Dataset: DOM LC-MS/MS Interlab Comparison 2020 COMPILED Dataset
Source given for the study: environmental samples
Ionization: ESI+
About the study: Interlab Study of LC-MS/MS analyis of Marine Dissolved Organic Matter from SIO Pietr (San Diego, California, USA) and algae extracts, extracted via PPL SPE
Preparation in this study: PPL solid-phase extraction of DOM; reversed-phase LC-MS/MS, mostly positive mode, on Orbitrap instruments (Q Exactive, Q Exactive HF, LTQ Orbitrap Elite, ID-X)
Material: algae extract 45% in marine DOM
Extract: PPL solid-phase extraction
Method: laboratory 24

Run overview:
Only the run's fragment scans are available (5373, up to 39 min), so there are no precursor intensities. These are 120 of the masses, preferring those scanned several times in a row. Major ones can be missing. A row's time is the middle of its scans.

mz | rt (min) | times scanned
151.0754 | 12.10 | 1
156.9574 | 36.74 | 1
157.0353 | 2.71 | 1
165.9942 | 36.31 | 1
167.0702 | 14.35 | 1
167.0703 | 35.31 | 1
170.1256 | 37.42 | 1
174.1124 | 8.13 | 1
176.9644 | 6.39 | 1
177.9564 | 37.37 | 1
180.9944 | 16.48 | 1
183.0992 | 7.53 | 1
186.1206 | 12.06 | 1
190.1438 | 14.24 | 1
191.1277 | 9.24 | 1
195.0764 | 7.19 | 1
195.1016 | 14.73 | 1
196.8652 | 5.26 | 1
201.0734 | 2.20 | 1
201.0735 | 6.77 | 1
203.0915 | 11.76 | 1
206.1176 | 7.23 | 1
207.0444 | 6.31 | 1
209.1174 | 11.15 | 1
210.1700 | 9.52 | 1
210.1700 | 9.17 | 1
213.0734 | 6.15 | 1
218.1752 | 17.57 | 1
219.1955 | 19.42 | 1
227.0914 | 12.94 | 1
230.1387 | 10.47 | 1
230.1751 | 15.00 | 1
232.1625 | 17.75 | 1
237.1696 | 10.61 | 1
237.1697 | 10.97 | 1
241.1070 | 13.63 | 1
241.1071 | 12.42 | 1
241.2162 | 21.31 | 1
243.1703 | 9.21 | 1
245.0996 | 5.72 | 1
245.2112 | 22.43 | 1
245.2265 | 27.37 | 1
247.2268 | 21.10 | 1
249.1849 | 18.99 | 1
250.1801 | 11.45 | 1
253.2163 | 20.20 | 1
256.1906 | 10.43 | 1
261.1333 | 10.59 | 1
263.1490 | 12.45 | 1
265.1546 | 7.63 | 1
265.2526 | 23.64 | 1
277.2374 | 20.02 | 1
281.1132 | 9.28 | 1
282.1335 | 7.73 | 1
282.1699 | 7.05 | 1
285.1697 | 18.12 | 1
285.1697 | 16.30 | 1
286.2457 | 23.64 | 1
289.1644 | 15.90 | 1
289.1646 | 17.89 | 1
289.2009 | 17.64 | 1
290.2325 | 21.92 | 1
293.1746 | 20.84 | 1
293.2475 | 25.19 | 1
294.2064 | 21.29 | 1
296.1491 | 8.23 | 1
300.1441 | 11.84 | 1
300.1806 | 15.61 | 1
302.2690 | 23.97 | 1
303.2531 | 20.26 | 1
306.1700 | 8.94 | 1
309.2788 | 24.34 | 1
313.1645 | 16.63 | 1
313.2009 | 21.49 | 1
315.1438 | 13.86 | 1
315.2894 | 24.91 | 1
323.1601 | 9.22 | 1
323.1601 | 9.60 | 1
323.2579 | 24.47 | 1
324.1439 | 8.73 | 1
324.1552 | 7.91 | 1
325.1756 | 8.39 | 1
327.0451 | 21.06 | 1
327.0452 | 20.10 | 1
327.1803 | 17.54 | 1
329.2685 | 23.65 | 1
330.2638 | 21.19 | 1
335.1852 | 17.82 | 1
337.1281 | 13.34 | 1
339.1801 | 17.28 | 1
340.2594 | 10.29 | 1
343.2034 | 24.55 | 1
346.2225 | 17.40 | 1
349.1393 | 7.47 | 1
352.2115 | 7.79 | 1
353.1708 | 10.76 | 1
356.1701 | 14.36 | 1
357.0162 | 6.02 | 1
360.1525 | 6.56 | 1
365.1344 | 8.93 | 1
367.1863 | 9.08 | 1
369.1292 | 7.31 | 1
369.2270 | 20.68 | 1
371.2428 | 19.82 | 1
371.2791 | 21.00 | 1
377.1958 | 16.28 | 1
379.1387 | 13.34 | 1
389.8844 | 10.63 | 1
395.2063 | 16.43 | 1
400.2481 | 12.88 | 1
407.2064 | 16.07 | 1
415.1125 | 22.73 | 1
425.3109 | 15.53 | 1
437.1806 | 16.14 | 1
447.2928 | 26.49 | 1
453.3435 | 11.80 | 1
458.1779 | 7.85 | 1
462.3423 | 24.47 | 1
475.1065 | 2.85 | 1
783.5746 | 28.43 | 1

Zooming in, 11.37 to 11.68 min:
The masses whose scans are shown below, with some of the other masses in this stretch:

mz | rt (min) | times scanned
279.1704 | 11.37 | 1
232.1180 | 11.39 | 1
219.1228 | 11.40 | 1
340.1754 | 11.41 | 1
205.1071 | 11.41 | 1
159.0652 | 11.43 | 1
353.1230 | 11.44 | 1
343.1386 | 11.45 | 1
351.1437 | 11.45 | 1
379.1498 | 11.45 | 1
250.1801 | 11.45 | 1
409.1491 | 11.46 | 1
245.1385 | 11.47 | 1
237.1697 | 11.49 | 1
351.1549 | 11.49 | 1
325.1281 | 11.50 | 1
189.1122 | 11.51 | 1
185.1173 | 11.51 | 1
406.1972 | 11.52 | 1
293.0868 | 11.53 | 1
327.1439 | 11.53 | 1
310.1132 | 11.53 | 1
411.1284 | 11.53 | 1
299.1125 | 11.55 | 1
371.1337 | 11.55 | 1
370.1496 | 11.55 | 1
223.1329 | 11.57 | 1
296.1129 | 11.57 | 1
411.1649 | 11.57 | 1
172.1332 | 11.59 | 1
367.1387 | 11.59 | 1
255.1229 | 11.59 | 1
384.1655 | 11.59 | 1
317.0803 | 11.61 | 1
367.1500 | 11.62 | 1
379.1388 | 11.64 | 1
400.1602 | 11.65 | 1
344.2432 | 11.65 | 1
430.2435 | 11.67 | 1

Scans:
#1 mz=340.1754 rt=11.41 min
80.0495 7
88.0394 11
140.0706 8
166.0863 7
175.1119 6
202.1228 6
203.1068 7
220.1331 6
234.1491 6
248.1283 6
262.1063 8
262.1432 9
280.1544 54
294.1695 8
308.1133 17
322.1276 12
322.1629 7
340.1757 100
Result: C17H26NO6+; most likely C17H25NO6 as [M+H]+. No structure assigned.
Assigned peaks:
  m/z 80.0495 C5H6N+
  m/z 88.0394 C3H6NO2+
  m/z 140.0706 C7H10NO2+
  m/z 166.0863 C9H12NO2+ (C8H14O4 lost)
  m/z 175.1119 C12H15O+ (C5H11NO5 lost)
  m/z 202.1228 C13H16NO+ (C4H10O5 lost)
  m/z 203.1068 C13H15O2+ (C4H11NO4 lost)
  m/z 220.1331 C13H18NO2+ (C4H8O4 lost)
  m/z 234.1491 C14H20NO2+ (C3H6O4 lost)
  m/z 248.1283 C14H18NO3+ (C3H8O3 lost)
  m/z 262.1432 C15H20NO3+ (C2H6O3 lost)
  m/z 280.1544 C15H22NO4+ (C2H4O2 lost)
  m/z 294.1695 C16H24NO4+ (CH2O2 lost)
  m/z 340.1757 C17H26NO6+ (precursor)

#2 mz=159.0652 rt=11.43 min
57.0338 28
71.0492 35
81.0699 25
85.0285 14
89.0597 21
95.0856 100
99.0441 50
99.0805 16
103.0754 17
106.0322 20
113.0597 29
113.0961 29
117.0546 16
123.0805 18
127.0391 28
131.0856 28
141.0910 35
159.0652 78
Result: C7H11O4+; most likely C7H10O4 as [M+H]+. No structure assigned.
Assigned peaks:
  m/z 57.0338 C3H5O+ (C4H6O3 lost)
  m/z 71.0492 C4H7O+ (C3H4O3 lost)
  m/z 81.0699 C6H9+ (CH2O4 lost)
  m/z 85.0285 C4H5O2+ (C3H6O2 lost)
  m/z 89.0597 C4H9O2+ (C3H2O2 lost)
  m/z 99.0441 C5H7O2+ (C2H4O2 lost)
  m/z 103.0754 C5H11O2+ (C2O2 lost)
  m/z 113.0597 C6H9O2+ (CH2O2 lost)
  m/z 117.0546 C5H9O3+ (C2H2O lost)
  m/z 127.0391 C6H7O3+ (CH4O lost)
  m/z 159.0652 C7H11O4+ (precursor)

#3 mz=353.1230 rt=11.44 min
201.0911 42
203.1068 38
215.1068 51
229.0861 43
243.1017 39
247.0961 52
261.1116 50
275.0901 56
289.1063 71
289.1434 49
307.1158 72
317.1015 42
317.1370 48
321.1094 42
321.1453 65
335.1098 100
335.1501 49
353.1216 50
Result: C17H21O8+; most likely C17H20O8 as [M+H]+. No structure assigned.
Assigned peaks:
  m/z 201.0911 C13H13O2+ (C4H8O6 lost)
  m/z 203.1068 C13H15O2+ (C4H6O6 lost)
  m/z 215.1068 C14H15O2+ (C3H6O6 lost)
  m/z 229.0861 C14H13O3+ (C3H8O5 lost)
  m/z 243.1017 C15H15O3+ (C2H6O5 lost)
  m/z 247.0961 C14H15O4+ (C3H6O4 lost)
  m/z 261.1116 C15H17O4+ (C2H4O4 lost)
  m/z 289.1063 C16H17O5+ (CH2O2 + H2O lost)
  m/z 317.1015 C17H17O6+ (2 H2O lost)
  m/z 353.1216 C17H21O8+ (precursor)

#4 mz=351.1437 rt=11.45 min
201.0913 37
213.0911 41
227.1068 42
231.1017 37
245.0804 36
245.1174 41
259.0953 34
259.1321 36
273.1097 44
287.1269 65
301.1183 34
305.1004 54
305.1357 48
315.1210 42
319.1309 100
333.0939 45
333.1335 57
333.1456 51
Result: C18H23O7+; most likely C18H22O7 as [M+H]+. No structure assigned.
Assigned peaks:
  m/z 201.0913 C13H13O2+ (C5H10O5 lost)
  m/z 213.0911 C14H13O2+ (C4H10O5 lost)
  m/z 227.1068 C15H15O2+ (C3H8O5 lost)
  m/z 231.1017 C14H15O3+ (C4H8O4 lost)
  m/z 245.0804 C14H13O4+ (C4H10O3 lost)
  m/z 245.1174 C15H17O3+ (C3H6O4 lost)
  m/z 259.1321 C16H19O3+ (C2H4O4 lost)
  m/z 333.1335 C18H21O6+ (H2O lost)

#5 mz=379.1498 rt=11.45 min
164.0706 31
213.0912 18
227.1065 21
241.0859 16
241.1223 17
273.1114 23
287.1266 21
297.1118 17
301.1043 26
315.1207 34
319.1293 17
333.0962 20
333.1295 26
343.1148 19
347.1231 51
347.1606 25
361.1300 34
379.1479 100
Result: Reads as calcium adduct ion (CaC18H29NO3S+).

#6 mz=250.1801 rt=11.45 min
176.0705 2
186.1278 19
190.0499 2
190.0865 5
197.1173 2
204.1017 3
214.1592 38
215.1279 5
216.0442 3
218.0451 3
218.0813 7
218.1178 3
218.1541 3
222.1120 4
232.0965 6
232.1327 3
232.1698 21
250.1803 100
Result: C15H24NO2+; most likely C15H23NO2 as [M+H]+. No structure assigned.
Assigned peaks:
  m/z 186.1278 C13H16N+
  m/z 214.1592 C15H20N+ (2 H2O lost)
  m/z 218.1541 C14H20NO+ (CH4O lost)
  m/z 232.1698 C15H22NO+ (H2O lost)
  m/z 250.1803 C15H24NO2+ (precursor)

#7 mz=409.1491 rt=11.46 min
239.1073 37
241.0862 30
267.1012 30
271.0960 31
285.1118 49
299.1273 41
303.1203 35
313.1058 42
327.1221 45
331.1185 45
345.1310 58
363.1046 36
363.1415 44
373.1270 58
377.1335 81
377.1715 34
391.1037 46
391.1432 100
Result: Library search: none. No formula scored well.

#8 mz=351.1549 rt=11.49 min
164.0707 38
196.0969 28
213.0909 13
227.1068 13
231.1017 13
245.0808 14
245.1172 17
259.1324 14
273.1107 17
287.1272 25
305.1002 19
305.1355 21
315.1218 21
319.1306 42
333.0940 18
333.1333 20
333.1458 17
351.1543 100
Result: Tentative composition C17H23N2O6+.
Assigned peaks:
  m/z 164.0707 C9H10NO2+ (C8H13NO4 lost)
  m/z 196.0969 C10H14NO3+ (C7H9NO3 lost)
  m/z 213.0909 C14H13O2+ (C3H10N2O4 lost)
  m/z 227.1068 C15H15O2+ (C2H8N2O4 lost)
  m/z 231.1017 C14H15O3+ (C3H8N2O3 lost)
  m/z 245.0808 C14H13O4+ (C3H10N2O2 lost)
  m/z 245.1172 C15H17O3+ (C2H6N2O3 lost)
  m/z 259.1324 C16H19O3+ (CH4N2O3 lost)
  m/z 333.1458 C17H21N2O5+ (H2O lost)
  m/z 351.1543 C17H23N2O6+ (precursor)

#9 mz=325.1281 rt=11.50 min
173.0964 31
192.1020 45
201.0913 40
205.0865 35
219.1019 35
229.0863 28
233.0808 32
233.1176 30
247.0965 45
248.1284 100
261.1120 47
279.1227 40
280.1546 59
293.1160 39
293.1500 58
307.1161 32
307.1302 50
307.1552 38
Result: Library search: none. No formula scored well. Losses from the precursor: CH2O2 to 279.1227, CH2O2 + H2O to 261.1120.

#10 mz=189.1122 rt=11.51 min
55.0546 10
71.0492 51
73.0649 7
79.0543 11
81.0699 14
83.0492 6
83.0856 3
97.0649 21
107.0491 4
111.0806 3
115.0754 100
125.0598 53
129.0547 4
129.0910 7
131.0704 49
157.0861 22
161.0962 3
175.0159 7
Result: C9H17O4+; most likely C9H16O4 as [M+H]+. No structure assigned.
Assigned peaks:
  m/z 55.0546 C4H7+ (C5H10O4 lost)
  m/z 71.0492 C4H7O+ (C5H10O3 lost)
  m/z 73.0649 C4H9O+ (C5H8O3 lost)
  m/z 79.0543 C6H7+
  m/z 81.0699 C6H9+ (C3H8O4 lost)
  m/z 83.0492 C5H7O+ (C4H10O3 lost)
  m/z 97.0649 C6H9O+ (C3H8O3 lost)
  m/z 115.0754 C6H11O2+ (C3H6O2 lost)
  m/z 125.0598 C7H9O2+
  m/z 129.0547 C6H9O3+ (C3H8O lost)
  m/z 129.0910 C7H13O2+ (C2H4O2 lost)
  m/z 131.0704 C6H11O3+ (C3H6O lost)
  m/z 157.0861 C8H13O3+ (CH4O lost)

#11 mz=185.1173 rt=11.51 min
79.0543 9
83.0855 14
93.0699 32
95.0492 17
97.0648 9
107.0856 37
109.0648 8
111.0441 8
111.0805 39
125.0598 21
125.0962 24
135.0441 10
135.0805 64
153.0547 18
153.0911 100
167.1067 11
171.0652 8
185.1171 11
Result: A weak lead: FA 9:2;O methyl ester, C10H16O3, [M+H]+.
Assigned peaks:
  m/z 79.0543 C6H7+ (C4H10O3 lost)
  m/z 83.0855 C6H11+ (C4H6O3 lost)
  m/z 93.0699 C7H9+ (C3H8O3 lost)
  m/z 95.0492 C6H7O+ (C4H10O2 lost)
  m/z 97.0648 C6H9O+ (C4H8O2 lost)
  m/z 107.0856 C8H11+ (C2H6O3 lost)
  m/z 109.0648 C7H9O+ (C3H8O2 lost)
  m/z 111.0441 C6H7O2+ (C4H10O lost)
  m/z 111.0805 C7H11O+ (C3H6O2 lost)
  m/z 125.0598 C7H9O2+ (C3H8O lost)
  m/z 125.0962 C8H13O+ (C2H4O2 lost)
  m/z 135.0805 C9H11O+
  m/z 153.0911 C9H13O2+ (CH4O lost)
  m/z 167.1067 C10H15O2+ (H2O lost)
  m/z 185.1171 C10H17O3+ (precursor)

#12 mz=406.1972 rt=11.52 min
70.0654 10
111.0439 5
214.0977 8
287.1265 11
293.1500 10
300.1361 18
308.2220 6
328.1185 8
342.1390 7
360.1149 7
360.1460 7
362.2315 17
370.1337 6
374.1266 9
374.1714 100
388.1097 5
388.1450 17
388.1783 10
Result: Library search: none. Formula candidates: C20H28N3O6+, score 0.51. The first would be C20H27N3O6 as [M+H]+. Under C20H28N3O6+: fragment formulas: 374.1714 C19H24N3O5+, 328.1185 C18H18NO5+, 293.1500 C15H21N2O4+, 214.0977 C12H12N3O+, 111.0439 C6H7O2+, 70.0654 C4H8N+. Losses from the precursor: CH4O to 374.1714.

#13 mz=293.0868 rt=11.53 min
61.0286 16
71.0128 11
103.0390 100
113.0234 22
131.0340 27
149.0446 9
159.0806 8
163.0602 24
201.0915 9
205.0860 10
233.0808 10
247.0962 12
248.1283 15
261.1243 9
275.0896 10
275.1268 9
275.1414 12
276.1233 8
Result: Tentative composition C11H17O9+.
Assigned peaks:
  m/z 61.0286 C2H5O2+
  m/z 71.0128 C3H3O2+
  m/z 103.0390 C4H7O3+ (C7H10O6 lost)
  m/z 113.0234 C5H5O3+ (C6H12O6 lost)
  m/z 131.0340 C5H7O4+ (C6H10O5 lost)
  m/z 149.0446 C5H9O5+ (C6H8O4 lost)
  m/z 163.0602 C6H11O5+ (C5H6O4 lost)

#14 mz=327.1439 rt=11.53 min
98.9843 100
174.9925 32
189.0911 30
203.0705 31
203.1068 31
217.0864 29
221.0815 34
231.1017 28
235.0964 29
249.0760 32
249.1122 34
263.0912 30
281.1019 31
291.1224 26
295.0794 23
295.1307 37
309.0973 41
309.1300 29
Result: Tentative composition C16H23O7+.
Assigned peaks:
  m/z 189.0911 C12H13O2+ (C4H10O5 lost)
  m/z 203.1068 C13H15O2+ (C3H8O5 lost)
  m/z 217.0864 C13H13O3+
  m/z 221.0815 C12H13O4+ (C4H10O3 lost)
  m/z 231.1017 C14H15O3+
  m/z 235.0964 C13H15O4+ (C3H8O3 lost)
  m/z 249.0760 C13H13O5+
  m/z 249.1122 C14H17O4+ (C2H6O3 lost)
  m/z 263.0912 C14H15O5+
  m/z 281.1019 C14H17O6+ (C2H6O lost)
  m/z 291.1224 C16H19O5+ (2 H2O lost)

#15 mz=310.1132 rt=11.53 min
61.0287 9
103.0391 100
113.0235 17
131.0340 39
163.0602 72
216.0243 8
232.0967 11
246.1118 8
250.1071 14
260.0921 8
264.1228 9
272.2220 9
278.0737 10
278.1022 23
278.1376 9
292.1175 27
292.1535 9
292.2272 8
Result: C11H20NO9+; most likely C11H16O9 as [M+NH4]+. No structure assigned.
Assigned peaks:
  m/z 61.0287 C2H5O2+
  m/z 103.0391 C4H7O3+
  m/z 113.0235 C5H5O3+ (C6H15NO6 lost)
  m/z 131.0340 C5H7O4+ (C6H13NO5 lost)
  m/z 163.0602 C6H11O5+ (C5H9NO4 lost)

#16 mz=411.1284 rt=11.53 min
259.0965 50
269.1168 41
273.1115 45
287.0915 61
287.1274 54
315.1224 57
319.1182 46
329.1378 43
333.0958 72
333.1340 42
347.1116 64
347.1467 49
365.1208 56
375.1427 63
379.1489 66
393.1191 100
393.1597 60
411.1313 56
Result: Tentative composition C19H23O10+.
Assigned peaks:
  m/z 259.0965 C15H15O4+ (C4H8O6 lost)
  m/z 269.1168 C17H17O3+ (C2H6O7 lost)
  m/z 273.1115 C16H17O4+ (C3H6O6 lost)
  m/z 287.0915 C16H15O5+ (C3H8O5 lost)
  m/z 287.1274 C17H19O4+ (C2H4O6 lost)
  m/z 315.1224 C18H19O5+ (CH4O5 lost)
  m/z 319.1182 C17H19O6+ (C2H4O4 lost)
  m/z 333.1340 C18H21O6+ (CH2O4 lost)
  m/z 393.1191 C19H21O9+ (H2O lost)
  m/z 411.1313 C19H23O10+ (precursor)

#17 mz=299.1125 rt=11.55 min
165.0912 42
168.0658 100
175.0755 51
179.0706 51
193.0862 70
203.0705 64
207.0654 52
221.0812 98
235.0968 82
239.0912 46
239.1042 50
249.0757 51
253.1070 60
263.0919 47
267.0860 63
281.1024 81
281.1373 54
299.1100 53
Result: C14H19O7+; most likely C14H18O7 as [M+H]+. No structure assigned.
Assigned peaks:
  m/z 165.0912 C10H13O2+ (C4H6O5 lost)
  m/z 175.0755 C11H11O2+ (C3H8O5 lost)
  m/z 179.0706 C10H11O3+ (C4H8O4 lost)
  m/z 193.0862 C11H13O3+ (C3H6O4 lost)
  m/z 203.0705 C12H11O3+
  m/z 207.0654 C11H11O4+ (C3H8O3 lost)
  m/z 221.0812 C12H13O4+ (C2H6O3 lost)
  m/z 235.0968 C13H15O4+ (CH2O2 + H2O lost)
  m/z 239.0912 C12H15O5+ (C2H4O2 lost)
  m/z 249.0757 C13H13O5+
  m/z 253.1070 C13H17O5+ (CH2O2 lost)
  m/z 263.0919 C14H15O5+ (2 H2O lost)
  m/z 267.0860 C13H15O6+ (CH4O lost)
  m/z 281.1024 C14H17O6+ (H2O lost)
  m/z 299.1100 C14H19O7+ (precursor)

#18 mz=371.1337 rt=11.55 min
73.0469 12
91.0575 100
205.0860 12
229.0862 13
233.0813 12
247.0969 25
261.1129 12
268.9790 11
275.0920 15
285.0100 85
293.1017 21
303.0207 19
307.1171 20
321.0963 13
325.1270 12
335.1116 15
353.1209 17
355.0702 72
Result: Reads as siloxane background ion.

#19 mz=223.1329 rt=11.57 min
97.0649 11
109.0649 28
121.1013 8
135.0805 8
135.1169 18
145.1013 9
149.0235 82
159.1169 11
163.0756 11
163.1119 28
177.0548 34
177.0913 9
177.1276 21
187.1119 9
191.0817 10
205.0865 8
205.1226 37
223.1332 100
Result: C13H19O3+; most likely C13H18O3 as [M+H]+. No structure assigned.
Assigned peaks:
  m/z 97.0649 C6H9O+ (C7H10O2 lost)
  m/z 109.0649 C7H9O+ (C6H10O2 lost)
  m/z 121.1013 C9H13+ (C4H6O3 lost)
  m/z 135.0805 C9H11O+ (C4H8O2 lost)
  m/z 135.1169 C10H15+ (C3H4O3 lost)
  m/z 145.1013 C11H13+ (C2H6O3 lost)
  m/z 159.1169 C12H15+ (CH2O2 + H2O lost)
  m/z 163.0756 C10H11O2+ (C3H8O lost)
  m/z 163.1119 C11H15O+ (C2H4O2 lost)
  m/z 177.0913 C11H13O2+ (C2H6O lost)
  m/z 177.1276 C12H17O+ (CH2O2 lost)
  m/z 187.1119 C13H15O+ (2 H2O lost)
  m/z 205.1226 C13H17O2+ (H2O lost)
  m/z 223.1332 C13H19O3+ (precursor)

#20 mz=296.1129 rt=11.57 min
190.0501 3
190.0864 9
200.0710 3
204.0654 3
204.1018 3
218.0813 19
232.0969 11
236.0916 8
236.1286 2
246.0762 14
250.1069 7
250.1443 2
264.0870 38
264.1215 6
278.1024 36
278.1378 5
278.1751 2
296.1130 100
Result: Ion formula C14H18NO6+; adduct and structure open.
Assigned peaks:
  m/z 190.0501 C10H8NO3+ (C4H10O3 lost)
  m/z 190.0864 C11H12NO2+ (C3H6O4 lost)
  m/z 200.0710 C12H10NO2+
  m/z 204.0654 C11H10NO3+ (C3H8O3 lost)
  m/z 204.1018 C12H14NO2+ (C2H4O4 lost)
  m/z 218.0813 C12H12NO3+ (C2H6O3 lost)
  m/z 232.0969 C13H14NO3+ (CH2O2 + H2O lost)
  m/z 236.0916 C12H14NO4+ (C2H4O2 lost)
  m/z 246.0762 C13H12NO4+
  m/z 250.1069 C13H16NO4+ (CH2O2 lost)
  m/z 264.0870 C13H14NO5+ (CH4O lost)
  m/z 278.1024 C14H16NO5+ (H2O lost)
  m/z 296.1130 C14H18NO6+ (precursor)

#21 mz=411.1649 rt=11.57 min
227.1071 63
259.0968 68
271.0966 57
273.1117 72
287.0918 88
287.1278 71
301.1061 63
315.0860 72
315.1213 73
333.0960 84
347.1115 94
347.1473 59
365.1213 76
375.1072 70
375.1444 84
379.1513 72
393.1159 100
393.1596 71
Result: C20H27O9+; most likely C20H26O9 as [M+H]+. No structure assigned.
Assigned peaks:
  m/z 227.1071 C15H15O2+ (C5H12O7 lost)
  m/z 259.0968 C15H15O4+ (C5H12O5 lost)
  m/z 273.1117 C16H17O4+ (C4H10O5 lost)
  m/z 287.1278 C17H19O4+ (C3H8O5 lost)
  m/z 315.0860 C17H15O6+
  m/z 375.1444 C20H23O7+ (2 H2O lost)

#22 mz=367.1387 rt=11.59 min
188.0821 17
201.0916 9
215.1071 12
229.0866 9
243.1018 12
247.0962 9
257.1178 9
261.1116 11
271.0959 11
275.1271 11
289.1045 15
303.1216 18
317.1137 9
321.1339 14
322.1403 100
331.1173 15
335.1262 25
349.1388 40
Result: C18H23O8+; most likely C18H22O8 as [M+H]+. No structure assigned.

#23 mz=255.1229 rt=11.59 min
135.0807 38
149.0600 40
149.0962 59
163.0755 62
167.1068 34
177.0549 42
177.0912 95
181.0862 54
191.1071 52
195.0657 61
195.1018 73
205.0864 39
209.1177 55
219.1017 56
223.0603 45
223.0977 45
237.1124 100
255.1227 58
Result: C13H19O5+; most likely C13H18O5 as [M+H]+. No structure assigned.
Assigned peaks:
  m/z 135.0807 C9H11O+ (C4H8O4 lost)
  m/z 149.0600 C9H9O2+ (C4H10O3 lost)
  m/z 149.0962 C10H13O+ (C3H6O4 lost)
  m/z 163.0755 C10H11O2+ (C3H8O3 lost)
  m/z 167.1068 C10H15O2+ (C3H4O3 lost)
  m/z 177.0549 C10H9O3+
  m/z 177.0912 C11H13O2+ (C2H6O3 lost)
  m/z 181.0862 C10H13O3+ (C3H6O2 lost)
  m/z 191.1071 C12H15O2+ (CH2O2 + H2O lost)
  m/z 195.0657 C10H11O4+ (C3H8O lost)
  m/z 195.1018 C11H15O3+ (C2H4O2 lost)
  m/z 205.0864 C12H13O3+
  m/z 209.1177 C12H17O3+ (CH2O2 lost)
  m/z 219.1017 C13H15O3+ (2 H2O lost)
  m/z 237.1124 C13H17O4+ (H2O lost)
  m/z 255.1227 C13H19O5+ (precursor)

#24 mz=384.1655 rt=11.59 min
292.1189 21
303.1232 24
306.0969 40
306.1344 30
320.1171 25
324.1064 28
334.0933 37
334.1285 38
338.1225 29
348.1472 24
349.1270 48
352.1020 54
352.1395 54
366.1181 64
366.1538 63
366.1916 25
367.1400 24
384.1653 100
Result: Ion formula C18H26NO8+; adduct and structure open.

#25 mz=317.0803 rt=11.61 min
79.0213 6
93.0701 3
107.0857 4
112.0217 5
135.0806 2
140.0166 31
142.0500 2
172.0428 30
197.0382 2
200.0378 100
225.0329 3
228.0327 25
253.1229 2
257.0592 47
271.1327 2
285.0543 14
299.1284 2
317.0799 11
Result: C12H17N2O6S+; most likely C12H16N2O6S as [M+H]+. No structure assigned. Likely class: Carboxylic acids and derivatives.
Assigned peaks:
  m/z 79.0213 C2H7OS+
  m/z 112.0217 C5H6NS+
  m/z 140.0166 C6H6NOS+ (C6H11NO5 lost)
  m/z 172.0428 C7H10NO2S+ (C5H7NO4 lost)
  m/z 200.0378 C8H10NO3S+ (C4H7NO3 lost)
  m/z 228.0327 C9H10NO4S+ (C3H7NO2 lost)
  m/z 257.0592 C10H13N2O4S+ (C2H4O2 lost)
  m/z 285.0543 C11H13N2O5S+ (CH4O lost)
  m/z 317.0799 C12H17N2O6S+ (precursor)
Structure candidates for C12H16N2O6S [M+H]+, most likely first:
  COC(=O)CNC(=O)C1CSC2(C(=O)OC)CCC(=O)N12 (in silico) (0.11)
  something else (0.89)

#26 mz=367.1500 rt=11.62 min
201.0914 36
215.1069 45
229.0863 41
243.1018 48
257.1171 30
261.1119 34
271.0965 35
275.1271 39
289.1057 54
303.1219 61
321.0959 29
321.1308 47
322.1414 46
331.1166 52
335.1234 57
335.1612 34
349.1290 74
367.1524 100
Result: Tentative composition C17H23N2O7+. Another ion of the same compound would help confirm this.
Assigned peaks:
  m/z 201.0914 C13H13O2+ (C4H10N2O5 lost)
  m/z 215.1069 C14H15O2+ (C3H8N2O5 lost)
  m/z 229.0863 C14H13O3+ (C3H10N2O4 lost)
  m/z 243.1018 C15H15O3+ (C2H8N2O4 lost)
  m/z 257.1171 C16H17O3+ (CH6N2O4 lost)
  m/z 261.1119 C15H17O4+ (C2H6N2O3 lost)
  m/z 271.0965 C16H15O4+
  m/z 275.1271 C16H19O4+ (CH4N2O3 lost)
  m/z 335.1234 C16H19N2O6+ (CH4O lost)
  m/z 367.1524 C17H23N2O7+ (precursor)

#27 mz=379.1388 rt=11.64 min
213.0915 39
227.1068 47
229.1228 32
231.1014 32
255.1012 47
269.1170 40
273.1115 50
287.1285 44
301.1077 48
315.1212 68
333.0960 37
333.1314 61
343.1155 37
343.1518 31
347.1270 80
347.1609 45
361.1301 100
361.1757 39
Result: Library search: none. No formula scored well.

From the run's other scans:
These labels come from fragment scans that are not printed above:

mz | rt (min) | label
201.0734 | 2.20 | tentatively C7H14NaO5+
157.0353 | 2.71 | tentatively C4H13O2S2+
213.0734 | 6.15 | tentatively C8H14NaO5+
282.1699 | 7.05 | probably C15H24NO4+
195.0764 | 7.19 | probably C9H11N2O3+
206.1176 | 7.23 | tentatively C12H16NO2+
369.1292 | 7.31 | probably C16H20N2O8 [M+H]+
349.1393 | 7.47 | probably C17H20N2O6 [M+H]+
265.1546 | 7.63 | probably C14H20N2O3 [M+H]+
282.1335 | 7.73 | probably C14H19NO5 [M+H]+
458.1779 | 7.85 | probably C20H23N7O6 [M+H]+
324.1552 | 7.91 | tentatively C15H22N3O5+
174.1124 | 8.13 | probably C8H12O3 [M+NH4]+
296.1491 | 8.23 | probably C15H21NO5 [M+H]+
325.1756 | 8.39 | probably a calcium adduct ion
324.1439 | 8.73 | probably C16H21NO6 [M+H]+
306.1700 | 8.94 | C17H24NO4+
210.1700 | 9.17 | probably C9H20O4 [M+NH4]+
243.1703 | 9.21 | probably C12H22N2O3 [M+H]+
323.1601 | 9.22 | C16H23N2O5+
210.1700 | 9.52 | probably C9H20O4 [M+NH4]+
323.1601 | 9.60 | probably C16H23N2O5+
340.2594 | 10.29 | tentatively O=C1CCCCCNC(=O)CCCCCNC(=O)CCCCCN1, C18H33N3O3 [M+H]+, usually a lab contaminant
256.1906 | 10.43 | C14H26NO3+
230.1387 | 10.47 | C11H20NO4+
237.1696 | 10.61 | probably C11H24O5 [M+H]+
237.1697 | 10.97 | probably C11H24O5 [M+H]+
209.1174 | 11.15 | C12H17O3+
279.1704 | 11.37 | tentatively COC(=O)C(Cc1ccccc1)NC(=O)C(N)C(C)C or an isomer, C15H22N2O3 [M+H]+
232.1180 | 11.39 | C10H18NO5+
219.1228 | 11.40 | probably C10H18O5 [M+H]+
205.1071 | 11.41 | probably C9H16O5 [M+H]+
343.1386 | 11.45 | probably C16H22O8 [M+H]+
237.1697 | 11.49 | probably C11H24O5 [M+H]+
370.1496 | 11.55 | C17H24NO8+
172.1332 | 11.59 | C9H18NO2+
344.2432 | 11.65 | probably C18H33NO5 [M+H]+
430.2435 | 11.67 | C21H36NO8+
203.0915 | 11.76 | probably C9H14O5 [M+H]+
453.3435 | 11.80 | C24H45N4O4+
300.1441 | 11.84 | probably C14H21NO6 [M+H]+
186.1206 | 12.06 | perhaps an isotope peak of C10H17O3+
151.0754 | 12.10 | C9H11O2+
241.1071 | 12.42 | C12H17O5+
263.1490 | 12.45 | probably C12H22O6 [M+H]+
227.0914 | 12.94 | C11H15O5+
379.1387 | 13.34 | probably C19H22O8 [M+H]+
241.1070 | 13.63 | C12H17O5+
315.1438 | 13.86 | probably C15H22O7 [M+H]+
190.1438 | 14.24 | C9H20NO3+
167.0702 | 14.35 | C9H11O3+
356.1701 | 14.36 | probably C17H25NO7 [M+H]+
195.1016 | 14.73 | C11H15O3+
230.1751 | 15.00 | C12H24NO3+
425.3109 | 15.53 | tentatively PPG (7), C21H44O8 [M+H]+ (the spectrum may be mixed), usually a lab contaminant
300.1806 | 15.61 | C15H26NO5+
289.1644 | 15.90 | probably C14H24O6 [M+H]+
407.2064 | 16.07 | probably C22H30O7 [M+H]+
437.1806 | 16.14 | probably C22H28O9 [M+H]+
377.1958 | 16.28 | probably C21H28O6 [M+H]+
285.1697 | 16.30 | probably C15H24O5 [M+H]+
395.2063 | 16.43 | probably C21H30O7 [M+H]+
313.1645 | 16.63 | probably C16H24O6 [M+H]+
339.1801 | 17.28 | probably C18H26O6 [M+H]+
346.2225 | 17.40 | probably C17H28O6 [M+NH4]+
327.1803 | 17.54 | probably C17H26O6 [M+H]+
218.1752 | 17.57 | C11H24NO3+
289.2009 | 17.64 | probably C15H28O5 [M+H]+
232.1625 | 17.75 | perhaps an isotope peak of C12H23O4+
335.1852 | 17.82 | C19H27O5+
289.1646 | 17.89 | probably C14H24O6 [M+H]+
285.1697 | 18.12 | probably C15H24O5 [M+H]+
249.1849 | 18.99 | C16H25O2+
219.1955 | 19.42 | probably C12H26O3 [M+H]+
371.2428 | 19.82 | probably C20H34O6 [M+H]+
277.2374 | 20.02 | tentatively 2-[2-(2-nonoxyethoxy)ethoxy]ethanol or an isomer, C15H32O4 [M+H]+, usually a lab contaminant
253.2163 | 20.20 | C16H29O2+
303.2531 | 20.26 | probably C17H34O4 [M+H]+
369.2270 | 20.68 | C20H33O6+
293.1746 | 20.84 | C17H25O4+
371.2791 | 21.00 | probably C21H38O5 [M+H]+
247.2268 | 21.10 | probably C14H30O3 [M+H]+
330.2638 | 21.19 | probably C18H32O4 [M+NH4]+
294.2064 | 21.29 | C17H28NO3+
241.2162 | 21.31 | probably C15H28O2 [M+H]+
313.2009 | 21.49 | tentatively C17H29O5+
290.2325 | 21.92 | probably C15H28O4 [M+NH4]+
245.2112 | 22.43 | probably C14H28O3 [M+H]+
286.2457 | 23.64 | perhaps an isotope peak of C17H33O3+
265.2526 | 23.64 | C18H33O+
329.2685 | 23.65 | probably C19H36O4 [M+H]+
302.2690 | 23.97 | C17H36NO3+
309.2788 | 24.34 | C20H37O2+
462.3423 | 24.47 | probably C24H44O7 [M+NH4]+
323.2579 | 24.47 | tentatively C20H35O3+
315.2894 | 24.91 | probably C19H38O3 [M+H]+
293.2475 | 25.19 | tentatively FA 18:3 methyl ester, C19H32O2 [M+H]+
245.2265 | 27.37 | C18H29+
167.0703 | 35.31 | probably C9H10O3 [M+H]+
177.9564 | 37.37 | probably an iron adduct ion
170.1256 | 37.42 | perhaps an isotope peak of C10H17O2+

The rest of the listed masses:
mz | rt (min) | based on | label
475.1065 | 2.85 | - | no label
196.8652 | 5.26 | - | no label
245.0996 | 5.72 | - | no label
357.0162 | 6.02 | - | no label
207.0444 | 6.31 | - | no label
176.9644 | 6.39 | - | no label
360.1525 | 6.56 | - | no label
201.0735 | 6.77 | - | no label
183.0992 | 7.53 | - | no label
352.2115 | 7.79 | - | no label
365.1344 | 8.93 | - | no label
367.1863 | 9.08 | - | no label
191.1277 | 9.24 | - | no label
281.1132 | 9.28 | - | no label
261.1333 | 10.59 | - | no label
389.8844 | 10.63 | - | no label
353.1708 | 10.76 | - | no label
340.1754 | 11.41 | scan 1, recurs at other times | probably C17H25NO6 [M+H]+ (perhaps background, or a peak's tail)
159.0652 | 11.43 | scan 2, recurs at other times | probably C7H10O4 [M+H]+ (perhaps background, or a peak's tail)
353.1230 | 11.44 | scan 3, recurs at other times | probably C17H20O8 [M+H]+ (perhaps background, or a peak's tail)
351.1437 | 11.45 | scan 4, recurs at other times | probably C18H22O7 [M+H]+ (perhaps background, or a peak's tail)
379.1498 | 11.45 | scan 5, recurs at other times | probably a calcium adduct ion (perhaps background, or a peak's tail)
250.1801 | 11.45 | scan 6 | probably C15H23NO2 [M+H]+
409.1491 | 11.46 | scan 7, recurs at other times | no label (perhaps background, or a peak's tail)
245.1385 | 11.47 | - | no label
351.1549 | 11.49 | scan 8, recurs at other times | tentatively C17H23N2O6+ (perhaps background, or a peak's tail)
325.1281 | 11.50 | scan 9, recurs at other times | no label (perhaps background, or a peak's tail)
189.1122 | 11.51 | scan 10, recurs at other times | probably C9H16O4 [M+H]+ (perhaps background, or a peak's tail)
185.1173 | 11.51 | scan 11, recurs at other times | tentatively FA 9:2;O methyl ester, C10H16O3 [M+H]+ (perhaps background, or a peak's tail)
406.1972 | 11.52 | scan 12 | no label
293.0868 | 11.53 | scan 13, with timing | probably [M+H]+ of the molecule that gives 310.1132 (C11H16O9)
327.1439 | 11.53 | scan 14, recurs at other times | tentatively C16H23O7+ (perhaps background, or a peak's tail)
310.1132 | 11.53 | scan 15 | probably C11H16O9 [M+NH4]+
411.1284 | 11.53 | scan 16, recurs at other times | tentatively C19H23O10+ (perhaps background, or a peak's tail)
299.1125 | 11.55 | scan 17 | probably C14H18O7 [M+H]+
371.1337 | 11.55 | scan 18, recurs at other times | probably a siloxane background ion (perhaps background, or a peak's tail)
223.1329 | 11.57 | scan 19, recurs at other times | probably C13H18O3 [M+H]+ (perhaps background, or a peak's tail)
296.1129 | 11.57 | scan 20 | C14H18NO6+
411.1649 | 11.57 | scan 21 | probably C20H26O9 [M+H]+
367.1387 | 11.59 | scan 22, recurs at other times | probably C18H22O8 [M+H]+ (perhaps background, or a peak's tail)
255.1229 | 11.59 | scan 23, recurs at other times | probably C13H18O5 [M+H]+ (perhaps background, or a peak's tail)
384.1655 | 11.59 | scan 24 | probably C18H26NO8+
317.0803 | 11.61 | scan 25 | probably C12H16N2O6S [M+H]+
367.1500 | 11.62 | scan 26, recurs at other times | tentatively C17H23N2O7+ (perhaps background, or a peak's tail)
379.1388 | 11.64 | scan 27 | no label
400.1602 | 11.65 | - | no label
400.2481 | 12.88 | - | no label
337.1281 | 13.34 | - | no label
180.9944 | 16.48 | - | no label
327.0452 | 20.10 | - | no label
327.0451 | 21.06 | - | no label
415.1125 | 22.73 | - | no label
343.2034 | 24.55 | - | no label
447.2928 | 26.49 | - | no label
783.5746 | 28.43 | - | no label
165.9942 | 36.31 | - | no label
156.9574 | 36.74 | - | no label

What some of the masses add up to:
- At 11.53 min, 2 masses probably come from one molecule, C11H16O9: 310.1132 [M+NH4]+ and 293.0868 [M+H]+.